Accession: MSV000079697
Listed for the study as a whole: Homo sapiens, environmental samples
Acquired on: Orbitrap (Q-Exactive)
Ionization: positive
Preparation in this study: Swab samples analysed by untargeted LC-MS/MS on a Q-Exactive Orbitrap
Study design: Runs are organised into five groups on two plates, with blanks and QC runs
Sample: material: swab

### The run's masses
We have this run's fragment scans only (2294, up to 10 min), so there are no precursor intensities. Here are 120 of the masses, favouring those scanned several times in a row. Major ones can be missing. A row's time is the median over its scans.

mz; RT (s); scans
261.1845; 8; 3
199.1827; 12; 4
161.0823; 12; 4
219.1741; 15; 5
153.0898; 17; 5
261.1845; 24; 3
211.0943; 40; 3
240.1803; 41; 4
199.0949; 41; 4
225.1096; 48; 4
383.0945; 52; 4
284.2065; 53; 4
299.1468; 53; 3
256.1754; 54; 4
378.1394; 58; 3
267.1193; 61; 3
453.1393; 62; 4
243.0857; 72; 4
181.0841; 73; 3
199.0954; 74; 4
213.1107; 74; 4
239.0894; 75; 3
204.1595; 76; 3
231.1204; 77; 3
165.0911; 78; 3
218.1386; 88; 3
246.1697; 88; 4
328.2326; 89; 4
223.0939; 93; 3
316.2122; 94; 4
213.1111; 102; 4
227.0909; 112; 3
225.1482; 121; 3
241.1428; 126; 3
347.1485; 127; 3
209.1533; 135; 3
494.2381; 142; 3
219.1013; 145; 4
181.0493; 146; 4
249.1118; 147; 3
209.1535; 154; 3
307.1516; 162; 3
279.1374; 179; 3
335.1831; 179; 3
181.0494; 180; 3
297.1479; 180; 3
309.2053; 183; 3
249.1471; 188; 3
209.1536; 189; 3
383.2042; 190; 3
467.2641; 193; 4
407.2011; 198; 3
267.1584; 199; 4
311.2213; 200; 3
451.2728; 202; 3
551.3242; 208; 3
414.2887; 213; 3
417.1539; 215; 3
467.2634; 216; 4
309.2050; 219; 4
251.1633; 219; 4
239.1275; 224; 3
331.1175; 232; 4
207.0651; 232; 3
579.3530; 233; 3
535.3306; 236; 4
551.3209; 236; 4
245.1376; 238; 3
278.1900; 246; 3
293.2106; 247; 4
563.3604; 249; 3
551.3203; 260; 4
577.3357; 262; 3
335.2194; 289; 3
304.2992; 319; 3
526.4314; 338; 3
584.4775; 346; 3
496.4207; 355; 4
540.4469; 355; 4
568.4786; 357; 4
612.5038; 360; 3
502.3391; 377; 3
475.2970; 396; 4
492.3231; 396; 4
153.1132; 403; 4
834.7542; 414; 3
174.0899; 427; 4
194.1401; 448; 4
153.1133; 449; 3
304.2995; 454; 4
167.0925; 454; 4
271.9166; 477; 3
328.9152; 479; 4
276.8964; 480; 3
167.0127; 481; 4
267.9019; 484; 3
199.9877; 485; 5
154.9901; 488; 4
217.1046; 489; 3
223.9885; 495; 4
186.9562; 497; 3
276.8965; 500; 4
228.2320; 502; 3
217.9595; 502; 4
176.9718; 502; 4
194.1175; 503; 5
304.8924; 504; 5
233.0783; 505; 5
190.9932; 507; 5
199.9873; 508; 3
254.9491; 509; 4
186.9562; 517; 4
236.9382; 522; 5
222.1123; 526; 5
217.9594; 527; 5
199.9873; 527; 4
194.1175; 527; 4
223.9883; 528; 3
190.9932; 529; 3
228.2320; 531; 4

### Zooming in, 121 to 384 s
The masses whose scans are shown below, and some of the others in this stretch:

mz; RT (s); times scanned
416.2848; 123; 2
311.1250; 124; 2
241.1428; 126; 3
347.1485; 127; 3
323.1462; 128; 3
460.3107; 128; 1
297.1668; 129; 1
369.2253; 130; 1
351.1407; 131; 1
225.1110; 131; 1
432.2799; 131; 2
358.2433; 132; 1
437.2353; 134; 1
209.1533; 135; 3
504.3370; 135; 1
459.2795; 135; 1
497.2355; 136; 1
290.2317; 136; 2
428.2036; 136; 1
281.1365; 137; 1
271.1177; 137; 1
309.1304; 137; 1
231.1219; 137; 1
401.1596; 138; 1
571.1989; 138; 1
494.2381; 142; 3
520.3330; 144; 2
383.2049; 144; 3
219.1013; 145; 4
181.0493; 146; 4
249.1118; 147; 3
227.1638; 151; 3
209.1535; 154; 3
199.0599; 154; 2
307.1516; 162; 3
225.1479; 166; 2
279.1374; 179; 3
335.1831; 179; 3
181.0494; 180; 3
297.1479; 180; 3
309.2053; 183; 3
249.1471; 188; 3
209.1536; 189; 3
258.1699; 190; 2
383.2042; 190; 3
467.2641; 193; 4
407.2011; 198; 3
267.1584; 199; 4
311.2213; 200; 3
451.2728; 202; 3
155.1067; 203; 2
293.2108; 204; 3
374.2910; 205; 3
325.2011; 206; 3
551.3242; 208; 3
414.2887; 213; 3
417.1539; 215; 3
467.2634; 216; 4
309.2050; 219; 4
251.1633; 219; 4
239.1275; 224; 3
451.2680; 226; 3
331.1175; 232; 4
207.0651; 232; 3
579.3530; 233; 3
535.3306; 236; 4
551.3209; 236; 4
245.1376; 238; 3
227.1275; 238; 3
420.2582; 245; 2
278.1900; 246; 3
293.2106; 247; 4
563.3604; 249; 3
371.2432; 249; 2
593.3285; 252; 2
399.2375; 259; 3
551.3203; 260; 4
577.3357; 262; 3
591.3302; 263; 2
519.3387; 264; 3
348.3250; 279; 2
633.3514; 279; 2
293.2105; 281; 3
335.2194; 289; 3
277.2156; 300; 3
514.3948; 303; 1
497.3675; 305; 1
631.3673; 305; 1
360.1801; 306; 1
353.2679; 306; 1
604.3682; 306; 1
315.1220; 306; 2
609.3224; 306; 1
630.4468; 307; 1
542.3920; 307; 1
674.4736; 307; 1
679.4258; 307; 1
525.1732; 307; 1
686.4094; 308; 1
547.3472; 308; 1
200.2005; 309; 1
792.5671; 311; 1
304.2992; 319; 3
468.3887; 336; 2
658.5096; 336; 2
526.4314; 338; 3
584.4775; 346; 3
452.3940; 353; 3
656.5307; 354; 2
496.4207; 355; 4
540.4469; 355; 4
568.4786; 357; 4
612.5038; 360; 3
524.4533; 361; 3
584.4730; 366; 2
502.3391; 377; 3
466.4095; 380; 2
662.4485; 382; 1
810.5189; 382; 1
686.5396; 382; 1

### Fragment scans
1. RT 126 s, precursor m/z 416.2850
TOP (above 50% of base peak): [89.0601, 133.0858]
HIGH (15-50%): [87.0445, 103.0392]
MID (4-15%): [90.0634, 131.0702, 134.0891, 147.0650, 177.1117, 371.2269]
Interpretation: C18H42NO9+; most likely C18H38O9 as [M+NH4]+. No structure assigned. (p = 0.76)

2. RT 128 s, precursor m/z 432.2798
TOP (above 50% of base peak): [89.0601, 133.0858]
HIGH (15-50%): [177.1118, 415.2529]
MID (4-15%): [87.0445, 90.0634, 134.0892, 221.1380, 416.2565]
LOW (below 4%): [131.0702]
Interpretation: Likely Nonaethylene glycol, OCCOCCOCCOCCOCCOCCOCCOCCOCCO (C18H38O10, [M+NH4]+). (p = 0.88). Likely class: Organooxygen compounds.
Structure candidates for C18H38O10 [M+NH4]+, most likely first:
- Nonaethylene glycol, OCCOCCOCCOCCOCCOCCOCCOCCOCCO (88%)
- something else (12%)

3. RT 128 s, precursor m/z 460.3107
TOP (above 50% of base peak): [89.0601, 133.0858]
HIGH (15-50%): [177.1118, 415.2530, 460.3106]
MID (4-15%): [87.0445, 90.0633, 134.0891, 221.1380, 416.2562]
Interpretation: [M+NH4]+ of C20H42O10; best candidate, uncertain: PEG-10EO, CCOCCOCCOCCOCCOCCOCCOCCOCCOCCO. (p = 0.55).
Structure candidates for C20H42O10 [M+NH4]+, most likely first:
- PEG-10EO, CCOCCOCCOCCOCCOCCOCCOCCOCCOCCO (55%)
- something else (45%)

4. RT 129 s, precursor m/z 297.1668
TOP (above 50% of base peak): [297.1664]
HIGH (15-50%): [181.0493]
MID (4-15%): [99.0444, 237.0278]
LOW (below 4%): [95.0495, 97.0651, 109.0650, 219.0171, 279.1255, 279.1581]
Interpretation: Best ion formula, uncertain: C14H26NaO5+.

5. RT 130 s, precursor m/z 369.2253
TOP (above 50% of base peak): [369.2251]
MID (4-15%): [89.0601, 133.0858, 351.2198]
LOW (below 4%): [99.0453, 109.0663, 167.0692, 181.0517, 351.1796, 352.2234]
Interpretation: Ion formula C18H34NaO6+; adduct and structure open. This scan alone may not settle the call.

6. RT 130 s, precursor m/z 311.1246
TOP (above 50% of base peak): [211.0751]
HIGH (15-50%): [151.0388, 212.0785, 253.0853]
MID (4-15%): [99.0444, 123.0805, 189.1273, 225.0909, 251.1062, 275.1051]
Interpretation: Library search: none. Formula: undetermined. Small ions: 123.0805 C8H11O+, 99.0444 C5H7O2+.

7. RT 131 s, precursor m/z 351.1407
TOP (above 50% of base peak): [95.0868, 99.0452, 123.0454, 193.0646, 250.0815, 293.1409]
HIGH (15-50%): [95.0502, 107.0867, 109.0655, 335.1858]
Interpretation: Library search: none. Formula: undetermined.

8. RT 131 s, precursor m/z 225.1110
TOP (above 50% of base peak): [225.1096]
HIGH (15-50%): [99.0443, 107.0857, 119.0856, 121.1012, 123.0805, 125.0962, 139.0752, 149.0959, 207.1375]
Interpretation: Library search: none. Formula: undetermined. Small ions: 149.0959 C10H13O+, 123.0805 C8H11O+, 121.1012 C9H13+, 119.0856 C9H11+, 99.0443 C5H7O2+.

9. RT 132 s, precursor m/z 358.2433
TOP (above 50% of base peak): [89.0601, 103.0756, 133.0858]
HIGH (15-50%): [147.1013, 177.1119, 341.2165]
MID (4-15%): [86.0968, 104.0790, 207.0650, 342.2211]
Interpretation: Likely COCCOCCOCCOCCOCCOCCOCCO (C15H32O8, [M+NH4]+). (p = 0.76). Likely class: Organooxygen compounds.
Structure candidates for C15H32O8 [M+NH4]+, most likely first:
- COCCOCCOCCOCCOCCOCCOCCO (76%)
- something else (24%)

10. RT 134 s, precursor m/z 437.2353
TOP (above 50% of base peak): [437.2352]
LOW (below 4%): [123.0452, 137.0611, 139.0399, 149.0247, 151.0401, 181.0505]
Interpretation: Elutes with scan 2, and together they fit one molecule, C18H38O10, as [M+NH4]+ there and [M+Na]+ here. The ion is then C18H38NaO10+.

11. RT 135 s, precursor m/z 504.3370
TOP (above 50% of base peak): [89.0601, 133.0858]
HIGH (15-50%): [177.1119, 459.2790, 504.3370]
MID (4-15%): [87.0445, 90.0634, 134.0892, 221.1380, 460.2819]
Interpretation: [M+NH4]+ of C22H46O11; best candidate, uncertain: CCOCCOCCOCCOCCOCCOCCOCCOCCOCCOCCO. (p = 0.64).
Structure candidates for C22H46O11 [M+NH4]+, most likely first:
- CCOCCOCCOCCOCCOCCOCCOCCOCCOCCOCCO (64%)
- OCCOCCOCCOCCOCCCCOCCOCCOCCOCCOCCO (3%)
- something else (33%)

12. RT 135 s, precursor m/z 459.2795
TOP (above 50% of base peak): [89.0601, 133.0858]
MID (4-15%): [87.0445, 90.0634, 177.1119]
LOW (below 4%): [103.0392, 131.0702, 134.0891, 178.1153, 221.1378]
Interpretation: Tentative: decaethylene glycol (C20H42O11, [M+H]+), OCCOCCOCCOCCOCCOCCOCCOCCOCCOCCO, or a close isomer.

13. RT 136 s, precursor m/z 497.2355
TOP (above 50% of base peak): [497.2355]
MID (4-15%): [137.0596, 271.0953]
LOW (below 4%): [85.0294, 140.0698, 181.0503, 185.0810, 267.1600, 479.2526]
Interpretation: Appears at about the same time as scan 12, and the two masses fit one molecule, C20H42O11, as [M+H]+ there and [M+K]+ here. [M+K]+ of C20H42O11; best candidate, uncertain: decaethylene glycol, OCCOCCOCCOCCOCCOCCOCCOCCOCCOCCO. Another ion of the same compound would help confirm this. (p = 0.55)

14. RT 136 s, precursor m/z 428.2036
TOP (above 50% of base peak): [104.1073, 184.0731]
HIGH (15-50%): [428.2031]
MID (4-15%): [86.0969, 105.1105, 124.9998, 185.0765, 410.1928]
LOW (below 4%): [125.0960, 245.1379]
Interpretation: Likely the lipid LPC 9:1;O2 (C17H34NO9P, [M+H]+). (p = 0.77)

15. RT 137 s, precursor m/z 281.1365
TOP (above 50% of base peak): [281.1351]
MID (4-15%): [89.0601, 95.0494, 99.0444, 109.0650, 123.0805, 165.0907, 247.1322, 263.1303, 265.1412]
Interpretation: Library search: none. Formula: undetermined. Small ions: 123.0805 C8H11O+, 109.0650 C7H9O+, 99.0444 C5H7O2+, 95.0494 C6H7O+, 89.0601 C4H9O2+. Commonly read as 89.0601 (polyethylene glycol unit), though other structures fit.

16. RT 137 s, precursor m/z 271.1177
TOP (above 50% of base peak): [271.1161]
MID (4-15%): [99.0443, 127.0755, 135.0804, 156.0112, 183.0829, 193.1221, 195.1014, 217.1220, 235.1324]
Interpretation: Best ion formula, uncertain: C13H19O6+. The call may need more than this one scan. (p = 0.68)

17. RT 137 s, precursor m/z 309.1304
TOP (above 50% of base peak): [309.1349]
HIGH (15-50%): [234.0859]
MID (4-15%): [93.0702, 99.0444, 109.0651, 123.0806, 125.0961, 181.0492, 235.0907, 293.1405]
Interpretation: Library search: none. Candidate ion formulas, none certain: C14H22NaO6+ 0.09. Small ions: 125.0961 C8H13O+, 123.0806 C8H11O+, 109.0651 C7H9O+, 99.0444 C5H7O2+, 93.0702 C7H9+.

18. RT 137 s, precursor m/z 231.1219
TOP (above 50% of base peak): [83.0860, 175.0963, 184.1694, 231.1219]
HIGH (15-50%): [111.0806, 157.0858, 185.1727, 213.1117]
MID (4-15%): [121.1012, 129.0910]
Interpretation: C11H19O5+; most likely C11H18O5 as [M+H]+. No structure assigned. (p = 0.81).
Structure candidates for C11H18O5 [M+H]+, most likely first:
- 8-(oxiran-2-ylmethoxy)-8-oxooctanoic acid, O=C(O)CCCCCCC(=O)OCC1CO1 (23%)
- something else (77%)

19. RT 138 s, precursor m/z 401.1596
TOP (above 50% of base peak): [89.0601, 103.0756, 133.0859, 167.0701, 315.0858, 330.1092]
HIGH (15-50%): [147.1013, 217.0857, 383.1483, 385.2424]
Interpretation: Probably not a sample metabolite as such: calcium adduct ion, CaC16H29N2O7+. (p = 0.58)

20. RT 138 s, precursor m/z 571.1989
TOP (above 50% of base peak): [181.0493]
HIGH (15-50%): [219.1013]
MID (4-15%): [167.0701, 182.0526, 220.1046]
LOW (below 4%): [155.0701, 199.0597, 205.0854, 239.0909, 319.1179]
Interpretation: C26H35O14+; most likely C26H34O14 as [M+H]+. No structure assigned. (p = 0.88)

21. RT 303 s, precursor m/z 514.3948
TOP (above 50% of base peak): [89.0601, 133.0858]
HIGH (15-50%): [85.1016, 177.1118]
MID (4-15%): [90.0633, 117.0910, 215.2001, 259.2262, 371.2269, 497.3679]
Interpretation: [M+NH4]+ of C25H52O9; best candidate, uncertain: CCCCCCCCCOCCOCCOCCOCCOCCOCCOCCOCCO. (p = 0.65).
Structure candidates for C25H52O9 [M+NH4]+, most likely first:
- CCCCCCCCCOCCOCCOCCOCCOCCOCCOCCOCCO (65%)
- something else (35%)

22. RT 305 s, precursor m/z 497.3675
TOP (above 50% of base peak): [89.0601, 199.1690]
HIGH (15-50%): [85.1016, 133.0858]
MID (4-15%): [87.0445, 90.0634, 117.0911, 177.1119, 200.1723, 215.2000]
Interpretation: Comes out with scan 21, and the two masses fit one molecule, C25H52O9, as [M+NH4]+ there and [M+H]+ here. From this scan alone: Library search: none. Candidate ion formulas, none certain: C25H53O9+ 0.67. Top candidate: [M+H]+ of C25H52O9. Small ions: 133.0858 C6H13O3+, 117.0911 C6H13O2+, 89.0601 C4H9O2+, 85.1016 C6H13+. Commonly read as 133.0858 (polyethylene glycol unit), 89.0601 (polyethylene glycol unit), though other structures fit.

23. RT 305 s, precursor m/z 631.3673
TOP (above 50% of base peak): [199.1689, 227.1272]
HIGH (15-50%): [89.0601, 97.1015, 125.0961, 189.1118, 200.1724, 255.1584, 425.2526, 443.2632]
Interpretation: Best ion formula, uncertain: C32H55O12+.

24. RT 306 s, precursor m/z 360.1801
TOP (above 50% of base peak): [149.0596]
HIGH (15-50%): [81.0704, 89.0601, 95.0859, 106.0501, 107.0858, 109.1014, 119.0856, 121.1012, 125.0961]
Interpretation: Best ion formula, uncertain: C20H26NO5+. This scan alone may not settle the call. (p = 0.76)

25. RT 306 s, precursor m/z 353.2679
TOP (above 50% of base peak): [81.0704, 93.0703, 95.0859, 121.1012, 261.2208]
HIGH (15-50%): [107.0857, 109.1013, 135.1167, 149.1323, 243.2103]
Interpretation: A weak lead: MG 18:3, C21H36O4, [M+H]+. (p = 0.56)

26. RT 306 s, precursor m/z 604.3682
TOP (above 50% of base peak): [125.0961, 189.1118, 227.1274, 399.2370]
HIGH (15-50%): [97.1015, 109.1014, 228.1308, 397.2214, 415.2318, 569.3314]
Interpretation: Best ion formula, uncertain: C30H54NO11+.

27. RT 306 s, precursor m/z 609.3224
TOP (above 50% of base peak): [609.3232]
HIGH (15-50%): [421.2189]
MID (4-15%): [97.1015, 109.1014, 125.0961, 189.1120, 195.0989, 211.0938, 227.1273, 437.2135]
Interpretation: Best ion formula, uncertain: C30H50NaO11+.

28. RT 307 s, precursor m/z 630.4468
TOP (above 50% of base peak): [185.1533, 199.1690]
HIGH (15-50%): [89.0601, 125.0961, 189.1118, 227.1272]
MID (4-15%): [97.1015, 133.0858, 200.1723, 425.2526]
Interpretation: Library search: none. Formula: undetermined. Small ions: 133.0858 C6H13O3+, 125.0961 C8H13O+, 97.1015 C7H13+, 89.0601 C4H9O2+. Commonly read as 89.0601 (polyethylene glycol unit), though other structures fit.

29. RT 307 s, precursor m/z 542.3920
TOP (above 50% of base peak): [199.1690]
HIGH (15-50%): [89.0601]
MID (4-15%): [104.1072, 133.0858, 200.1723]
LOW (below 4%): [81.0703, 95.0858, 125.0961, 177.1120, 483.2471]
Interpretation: Likely CCCCCCCCCC(=O)OCCOCCOCCOCCOCCOCCOCCOCCO (C26H52O10, [M+NH4]+). (p = 0.70).
Structure candidates for C26H52O10 [M+NH4]+, most likely first:
- CCCCCCCCCC(=O)OCCOCCOCCOCCOCCOCCOCCOCCO (70%)
- something else (30%)

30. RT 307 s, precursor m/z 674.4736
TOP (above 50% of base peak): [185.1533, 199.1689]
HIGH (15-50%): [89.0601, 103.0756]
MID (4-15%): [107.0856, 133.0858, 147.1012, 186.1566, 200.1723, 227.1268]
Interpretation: Best ion formula, uncertain: C36H69NO8P+. The call may need more than this one scan. (p = 0.53)

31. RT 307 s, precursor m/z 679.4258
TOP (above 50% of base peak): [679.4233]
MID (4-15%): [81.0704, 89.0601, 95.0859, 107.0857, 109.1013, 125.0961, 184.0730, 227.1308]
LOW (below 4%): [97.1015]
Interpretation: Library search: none. Formula: undetermined. Small ions: 125.0961 C8H13O+, 107.0857 C8H11+, 95.0859 C7H11+, 89.0601 C4H9O2+, 81.0704 C6H9+. Commonly read as 89.0601 (polyethylene glycol unit), though other structures fit.

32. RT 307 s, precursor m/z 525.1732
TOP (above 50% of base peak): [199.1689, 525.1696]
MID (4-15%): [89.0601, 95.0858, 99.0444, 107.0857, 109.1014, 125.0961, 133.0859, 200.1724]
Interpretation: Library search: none. Candidate ion formulas, none certain: C21H34O13P+ 0.39; C28H29O10+ 0.14; C26H30NaO10+ 0.08. Small ions: 125.0961 C8H13O+, 109.1014 C8H13+, 107.0857 C8H11+, 95.0858 C7H11+, 89.0601 C4H9O2+. Commonly read as 89.0601 (polyethylene glycol unit), though other structures fit.

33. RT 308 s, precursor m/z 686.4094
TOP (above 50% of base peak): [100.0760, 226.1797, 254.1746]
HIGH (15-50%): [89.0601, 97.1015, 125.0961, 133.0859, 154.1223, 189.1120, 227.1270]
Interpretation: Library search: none. Candidate ion formulas, none certain: C35H60NO12+ 0.60. Small ions: 133.0859 C6H13O3+, 125.0961 C8H13O+, 100.0760 C5H10NO+, 97.1015 C7H13+, 89.0601 C4H9O2+. Commonly read as 133.0859 (polyethylene glycol unit), 89.0601 (polyethylene glycol unit), though other structures fit.

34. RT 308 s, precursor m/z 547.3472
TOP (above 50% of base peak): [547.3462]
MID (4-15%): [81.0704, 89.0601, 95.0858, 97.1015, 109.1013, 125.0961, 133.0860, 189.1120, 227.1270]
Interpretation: Comes out with scan 29, and the two masses fit one molecule, C26H52O10, as [M+NH4]+ there and [M+Na]+ here. The ion is then C26H52NaO10+.

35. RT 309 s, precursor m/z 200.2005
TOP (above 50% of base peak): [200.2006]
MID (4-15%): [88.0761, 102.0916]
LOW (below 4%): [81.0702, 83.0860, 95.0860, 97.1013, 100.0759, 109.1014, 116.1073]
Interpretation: Likely Dodecanamide, CCCCCCCCCCCC(N)=O or a close isomer (C12H25NO, [M+H]+). (p = 0.73)

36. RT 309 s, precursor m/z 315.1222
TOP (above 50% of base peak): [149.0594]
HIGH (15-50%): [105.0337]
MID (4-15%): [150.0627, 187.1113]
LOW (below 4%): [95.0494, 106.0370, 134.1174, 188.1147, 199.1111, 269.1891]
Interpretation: Likely Diethylene glycol dibenzoate, O=C(OCCOCCOC(=O)c1ccccc1)c1ccccc1 or a close isomer (C18H18O5, [M+H]+). (p = 0.88).
Structure candidates for C18H18O5 [M+H]+, most likely first:
- Diethylene glycol dibenzoate, O=C(OCCOCCOC(=O)c1ccccc1)c1ccccc1 (42%)
- something else (58%)

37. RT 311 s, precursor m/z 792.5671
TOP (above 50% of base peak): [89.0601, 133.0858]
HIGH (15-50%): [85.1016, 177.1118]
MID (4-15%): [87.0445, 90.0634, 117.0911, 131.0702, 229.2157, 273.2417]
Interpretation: Tentatively CCCCCCCCCCOCCOCCOCCOCCOCCOCCOCCOCCOCCOCCOCCOCCOCCOCCO or a related isomer (C38H78O15, [M+NH4]+). (p = 0.69) Likely class: Organooxygen compounds.

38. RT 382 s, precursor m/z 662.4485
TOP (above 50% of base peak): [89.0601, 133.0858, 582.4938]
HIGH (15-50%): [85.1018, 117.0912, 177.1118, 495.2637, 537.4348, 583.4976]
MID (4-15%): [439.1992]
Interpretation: Best ion formula, uncertain: C34H64NO11+. The call may need more than this one scan. (p = 0.57).
Structure candidates for C34H60O11 [M+NH4]+, most likely first:
- CCCCCCCCCc1ccc(OCCOCCOCCOCCOCCOCCOCCOCCOCCC(=O)O)cc1 (30%)
- CCCCCCCCCc1ccc(OCCOCCOCCOCCOCCOCCOCCOCCOCC(=O)OC)cc1 (3%)
- something else (67%)

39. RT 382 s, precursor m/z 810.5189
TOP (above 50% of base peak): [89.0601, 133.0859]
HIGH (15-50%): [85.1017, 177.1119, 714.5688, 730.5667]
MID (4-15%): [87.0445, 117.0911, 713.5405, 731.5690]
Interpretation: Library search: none. Formula: undetermined. Small ions: 133.0859 C6H13O3+, 117.0911 C6H13O2+, 89.0601 C4H9O2+, 87.0445 C4H7O2+, 85.1017 C6H13+. Commonly read as 133.0859 (polyethylene glycol unit), 89.0601 (polyethylene glycol unit), though other structures fit.

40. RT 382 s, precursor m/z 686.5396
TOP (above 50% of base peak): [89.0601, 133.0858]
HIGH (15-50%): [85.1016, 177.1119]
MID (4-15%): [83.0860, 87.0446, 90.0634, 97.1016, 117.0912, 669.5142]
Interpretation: Tentatively CCCCCCCCCCCCCCCOCCOCCOCCOCCOCCOCCOCCOCCOCCOCCO or a related isomer (C35H72O11, [M+NH4]+). (p = 0.62)

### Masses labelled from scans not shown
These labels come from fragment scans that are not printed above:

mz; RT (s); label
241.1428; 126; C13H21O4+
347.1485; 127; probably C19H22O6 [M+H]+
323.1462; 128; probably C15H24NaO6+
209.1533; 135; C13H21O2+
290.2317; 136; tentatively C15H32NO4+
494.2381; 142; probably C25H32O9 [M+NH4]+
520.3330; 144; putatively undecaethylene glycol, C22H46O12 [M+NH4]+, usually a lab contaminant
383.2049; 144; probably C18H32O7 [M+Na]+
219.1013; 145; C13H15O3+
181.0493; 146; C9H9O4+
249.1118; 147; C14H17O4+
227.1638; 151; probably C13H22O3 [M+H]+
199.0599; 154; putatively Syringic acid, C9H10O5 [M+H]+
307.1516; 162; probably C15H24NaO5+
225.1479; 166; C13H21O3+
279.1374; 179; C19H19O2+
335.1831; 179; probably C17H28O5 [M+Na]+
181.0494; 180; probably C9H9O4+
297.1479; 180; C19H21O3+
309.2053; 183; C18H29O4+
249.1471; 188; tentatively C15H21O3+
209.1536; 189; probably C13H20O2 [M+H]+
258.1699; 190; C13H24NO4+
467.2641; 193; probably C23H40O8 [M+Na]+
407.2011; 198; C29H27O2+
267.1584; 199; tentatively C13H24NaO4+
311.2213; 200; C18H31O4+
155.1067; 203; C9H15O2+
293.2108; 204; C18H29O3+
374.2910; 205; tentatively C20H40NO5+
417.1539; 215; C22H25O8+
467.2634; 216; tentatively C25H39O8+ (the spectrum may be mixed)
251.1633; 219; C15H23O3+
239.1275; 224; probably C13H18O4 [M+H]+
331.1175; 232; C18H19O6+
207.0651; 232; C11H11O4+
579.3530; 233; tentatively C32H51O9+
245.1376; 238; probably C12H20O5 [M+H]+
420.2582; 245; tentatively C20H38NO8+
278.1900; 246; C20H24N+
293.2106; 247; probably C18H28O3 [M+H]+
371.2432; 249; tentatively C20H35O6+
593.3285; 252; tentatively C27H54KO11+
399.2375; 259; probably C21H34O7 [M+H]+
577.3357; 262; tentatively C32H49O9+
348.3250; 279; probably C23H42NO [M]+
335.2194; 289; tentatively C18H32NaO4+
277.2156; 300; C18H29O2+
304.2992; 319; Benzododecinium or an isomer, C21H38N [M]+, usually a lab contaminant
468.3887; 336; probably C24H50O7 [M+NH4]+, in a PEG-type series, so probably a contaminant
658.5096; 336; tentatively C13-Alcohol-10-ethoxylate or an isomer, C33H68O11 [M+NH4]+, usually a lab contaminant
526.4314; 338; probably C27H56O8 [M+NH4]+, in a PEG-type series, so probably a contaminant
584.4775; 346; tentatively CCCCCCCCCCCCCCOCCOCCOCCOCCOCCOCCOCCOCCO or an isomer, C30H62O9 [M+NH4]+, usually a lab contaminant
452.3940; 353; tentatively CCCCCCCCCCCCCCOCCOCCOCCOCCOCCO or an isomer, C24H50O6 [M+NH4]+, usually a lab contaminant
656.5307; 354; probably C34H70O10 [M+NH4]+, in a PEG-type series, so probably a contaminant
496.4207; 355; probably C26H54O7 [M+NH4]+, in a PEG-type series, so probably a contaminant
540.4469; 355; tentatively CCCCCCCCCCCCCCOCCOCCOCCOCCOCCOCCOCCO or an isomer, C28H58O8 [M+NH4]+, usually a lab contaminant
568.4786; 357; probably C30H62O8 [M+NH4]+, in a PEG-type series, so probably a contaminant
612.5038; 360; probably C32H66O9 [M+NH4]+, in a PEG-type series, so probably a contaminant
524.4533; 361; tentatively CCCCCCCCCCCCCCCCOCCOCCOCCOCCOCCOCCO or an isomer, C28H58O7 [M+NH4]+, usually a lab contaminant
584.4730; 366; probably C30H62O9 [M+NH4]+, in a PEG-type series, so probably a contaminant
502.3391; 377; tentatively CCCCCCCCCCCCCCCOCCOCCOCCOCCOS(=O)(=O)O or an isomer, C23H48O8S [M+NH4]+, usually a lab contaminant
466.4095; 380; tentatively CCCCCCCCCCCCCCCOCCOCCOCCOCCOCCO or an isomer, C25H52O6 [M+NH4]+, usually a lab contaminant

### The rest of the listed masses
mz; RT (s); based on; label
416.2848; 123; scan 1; probably C18H38O9 [M+NH4]+, in a PEG-type series, so probably a contaminant
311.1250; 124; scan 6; not assigned
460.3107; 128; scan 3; tentatively PEG-10EO, C20H42O10 [M+NH4]+, usually a lab contaminant
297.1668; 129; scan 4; tentatively C14H26NaO5+
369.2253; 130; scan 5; probably C18H34NaO6+
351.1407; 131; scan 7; not assigned
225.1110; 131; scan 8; not assigned
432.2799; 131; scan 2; likely Nonaethylene glycol, C18H38O10 [M+NH4]+, usually a lab contaminant
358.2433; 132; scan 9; likely COCCOCCOCCOCCOCCOCCOCCO, C15H32O8 [M+NH4]+, usually a lab contaminant
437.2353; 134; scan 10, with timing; probably [M+Na]+ of the molecule that gives 432.2799 (likely Nonaethylene glycol), usually a lab contaminant
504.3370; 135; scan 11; tentatively CCOCCOCCOCCOCCOCCOCCOCCOCCOCCOCCO, C22H46O11 [M+NH4]+, usually a lab contaminant
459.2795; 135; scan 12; tentatively decaethylene glycol or an isomer, C20H42O11 [M+H]+, usually a lab contaminant
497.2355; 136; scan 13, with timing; probably [M+K]+ of the molecule that gives 459.2795 (tentatively decaethylene glycol or an isomer), usually a lab contaminant
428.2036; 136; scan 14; likely LPC 9:1;O2, C17H34NO9P [M+H]+
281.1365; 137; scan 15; not assigned
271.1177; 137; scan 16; tentatively C13H19O6+
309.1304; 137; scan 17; not assigned
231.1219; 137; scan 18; probably C11H18O5 [M+H]+
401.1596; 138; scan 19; probably a calcium adduct ion
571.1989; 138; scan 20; probably C26H34O14 [M+H]+
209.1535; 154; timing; probably [M+H-H2O]+ of the molecule that gives 227.1638 (C13H22O3)
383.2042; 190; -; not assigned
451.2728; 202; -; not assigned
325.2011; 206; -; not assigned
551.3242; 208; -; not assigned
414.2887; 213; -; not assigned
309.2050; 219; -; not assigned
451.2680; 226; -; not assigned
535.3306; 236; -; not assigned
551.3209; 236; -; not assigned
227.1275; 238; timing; probably [M+H-H2O]+ of the molecule that gives 245.1376 (C12H20O5)
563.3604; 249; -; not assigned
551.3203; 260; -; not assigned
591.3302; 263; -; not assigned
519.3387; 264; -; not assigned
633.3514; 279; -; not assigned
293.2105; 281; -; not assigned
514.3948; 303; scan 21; tentatively CCCCCCCCCOCCOCCOCCOCCOCCOCCOCCOCCO, C25H52O9 [M+NH4]+, usually a lab contaminant
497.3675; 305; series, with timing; probably [M+H]+ of the molecule that gives 514.3948 (tentatively CCCCCCCCCOCCOCCOCCOCCOCCOCCOCCOCCO), usually a lab contaminant
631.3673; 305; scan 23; tentatively C32H55O12+
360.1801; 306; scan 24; tentatively C20H26NO5+
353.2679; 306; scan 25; tentatively MG 18:3, C21H36O4 [M+H]+
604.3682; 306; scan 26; tentatively C30H54NO11+
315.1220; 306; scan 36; likely Diethylene glycol dibenzoate or an isomer, C18H18O5 [M+H]+, usually a lab contaminant
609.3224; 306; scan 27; tentatively C30H50NaO11+
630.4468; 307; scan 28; not assigned
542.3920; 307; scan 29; likely CCCCCCCCCC(=O)OCCOCCOCCOCCOCCOCCOCCOCCO, C26H52O10 [M+NH4]+, usually a lab contaminant
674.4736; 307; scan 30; tentatively C36H69NO8P+
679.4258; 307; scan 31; not assigned
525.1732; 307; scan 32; not assigned
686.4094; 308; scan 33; not assigned
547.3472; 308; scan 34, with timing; probably [M+Na]+ of the molecule that gives 542.3920 (likely CCCCCCCCCC(=O)OCCOCCOCCOCCOCCOCCOCCOCCO), usually a lab contaminant
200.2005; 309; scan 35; likely Dodecanamide or an isomer, C12H25NO [M+H]+, usually a lab contaminant
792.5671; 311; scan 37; tentatively CCCCCCCCCCOCCOCCOCCOCCOCCOCCOCCOCCOCCOCCOCCOCCOCCOCCO or an isomer, C38H78O15 [M+NH4]+, usually a lab contaminant
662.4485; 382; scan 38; tentatively C34H64NO11+
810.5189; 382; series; probably an ethoxylated polymer, in a series 44.026 Da apart in neutral mass
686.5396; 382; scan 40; tentatively CCCCCCCCCCCCCCCOCCOCCOCCOCCOCCOCCOCCOCCOCCOCCO or an isomer, C35H72O11 [M+NH4]+, usually a lab contaminant

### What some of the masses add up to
- At 131 s, 2 masses probably come from one molecule, likely Nonaethylene glycol (C18H38O10), usually a lab contaminant: 432.2799 [M+NH4]+ and 437.2353 [M+Na]+.
- At 135 s, 2 masses probably come from one molecule, tentatively decaethylene glycol or an isomer (C20H42O11), usually a lab contaminant: 459.2795 [M+H]+ and 497.2355 [M+K]+.
- At 151 s, 2 masses probably come from one molecule, C13H22O3: 227.1638 [M+H]+ and 209.1535 [M+H-H2O]+.
- At 238 s, 2 masses probably come from one molecule, C12H20O5: 245.1376 [M+H]+ and 227.1275 [M+H-H2O]+.
- At 303 s, 2 masses probably come from one molecule, tentatively CCCCCCCCCOCCOCCOCCOCCOCCOCCOCCOCCO (C25H52O9), usually a lab contaminant: 514.3948 [M+NH4]+ and 497.3675 [M+H]+.
- At 307 s, 2 masses probably come from one molecule, likely CCCCCCCCCC(=O)OCCOCCOCCOCCOCCOCCOCCOCCO (C26H52O10), usually a lab contaminant: 542.3920 [M+NH4]+ and 547.3472 [M+Na]+.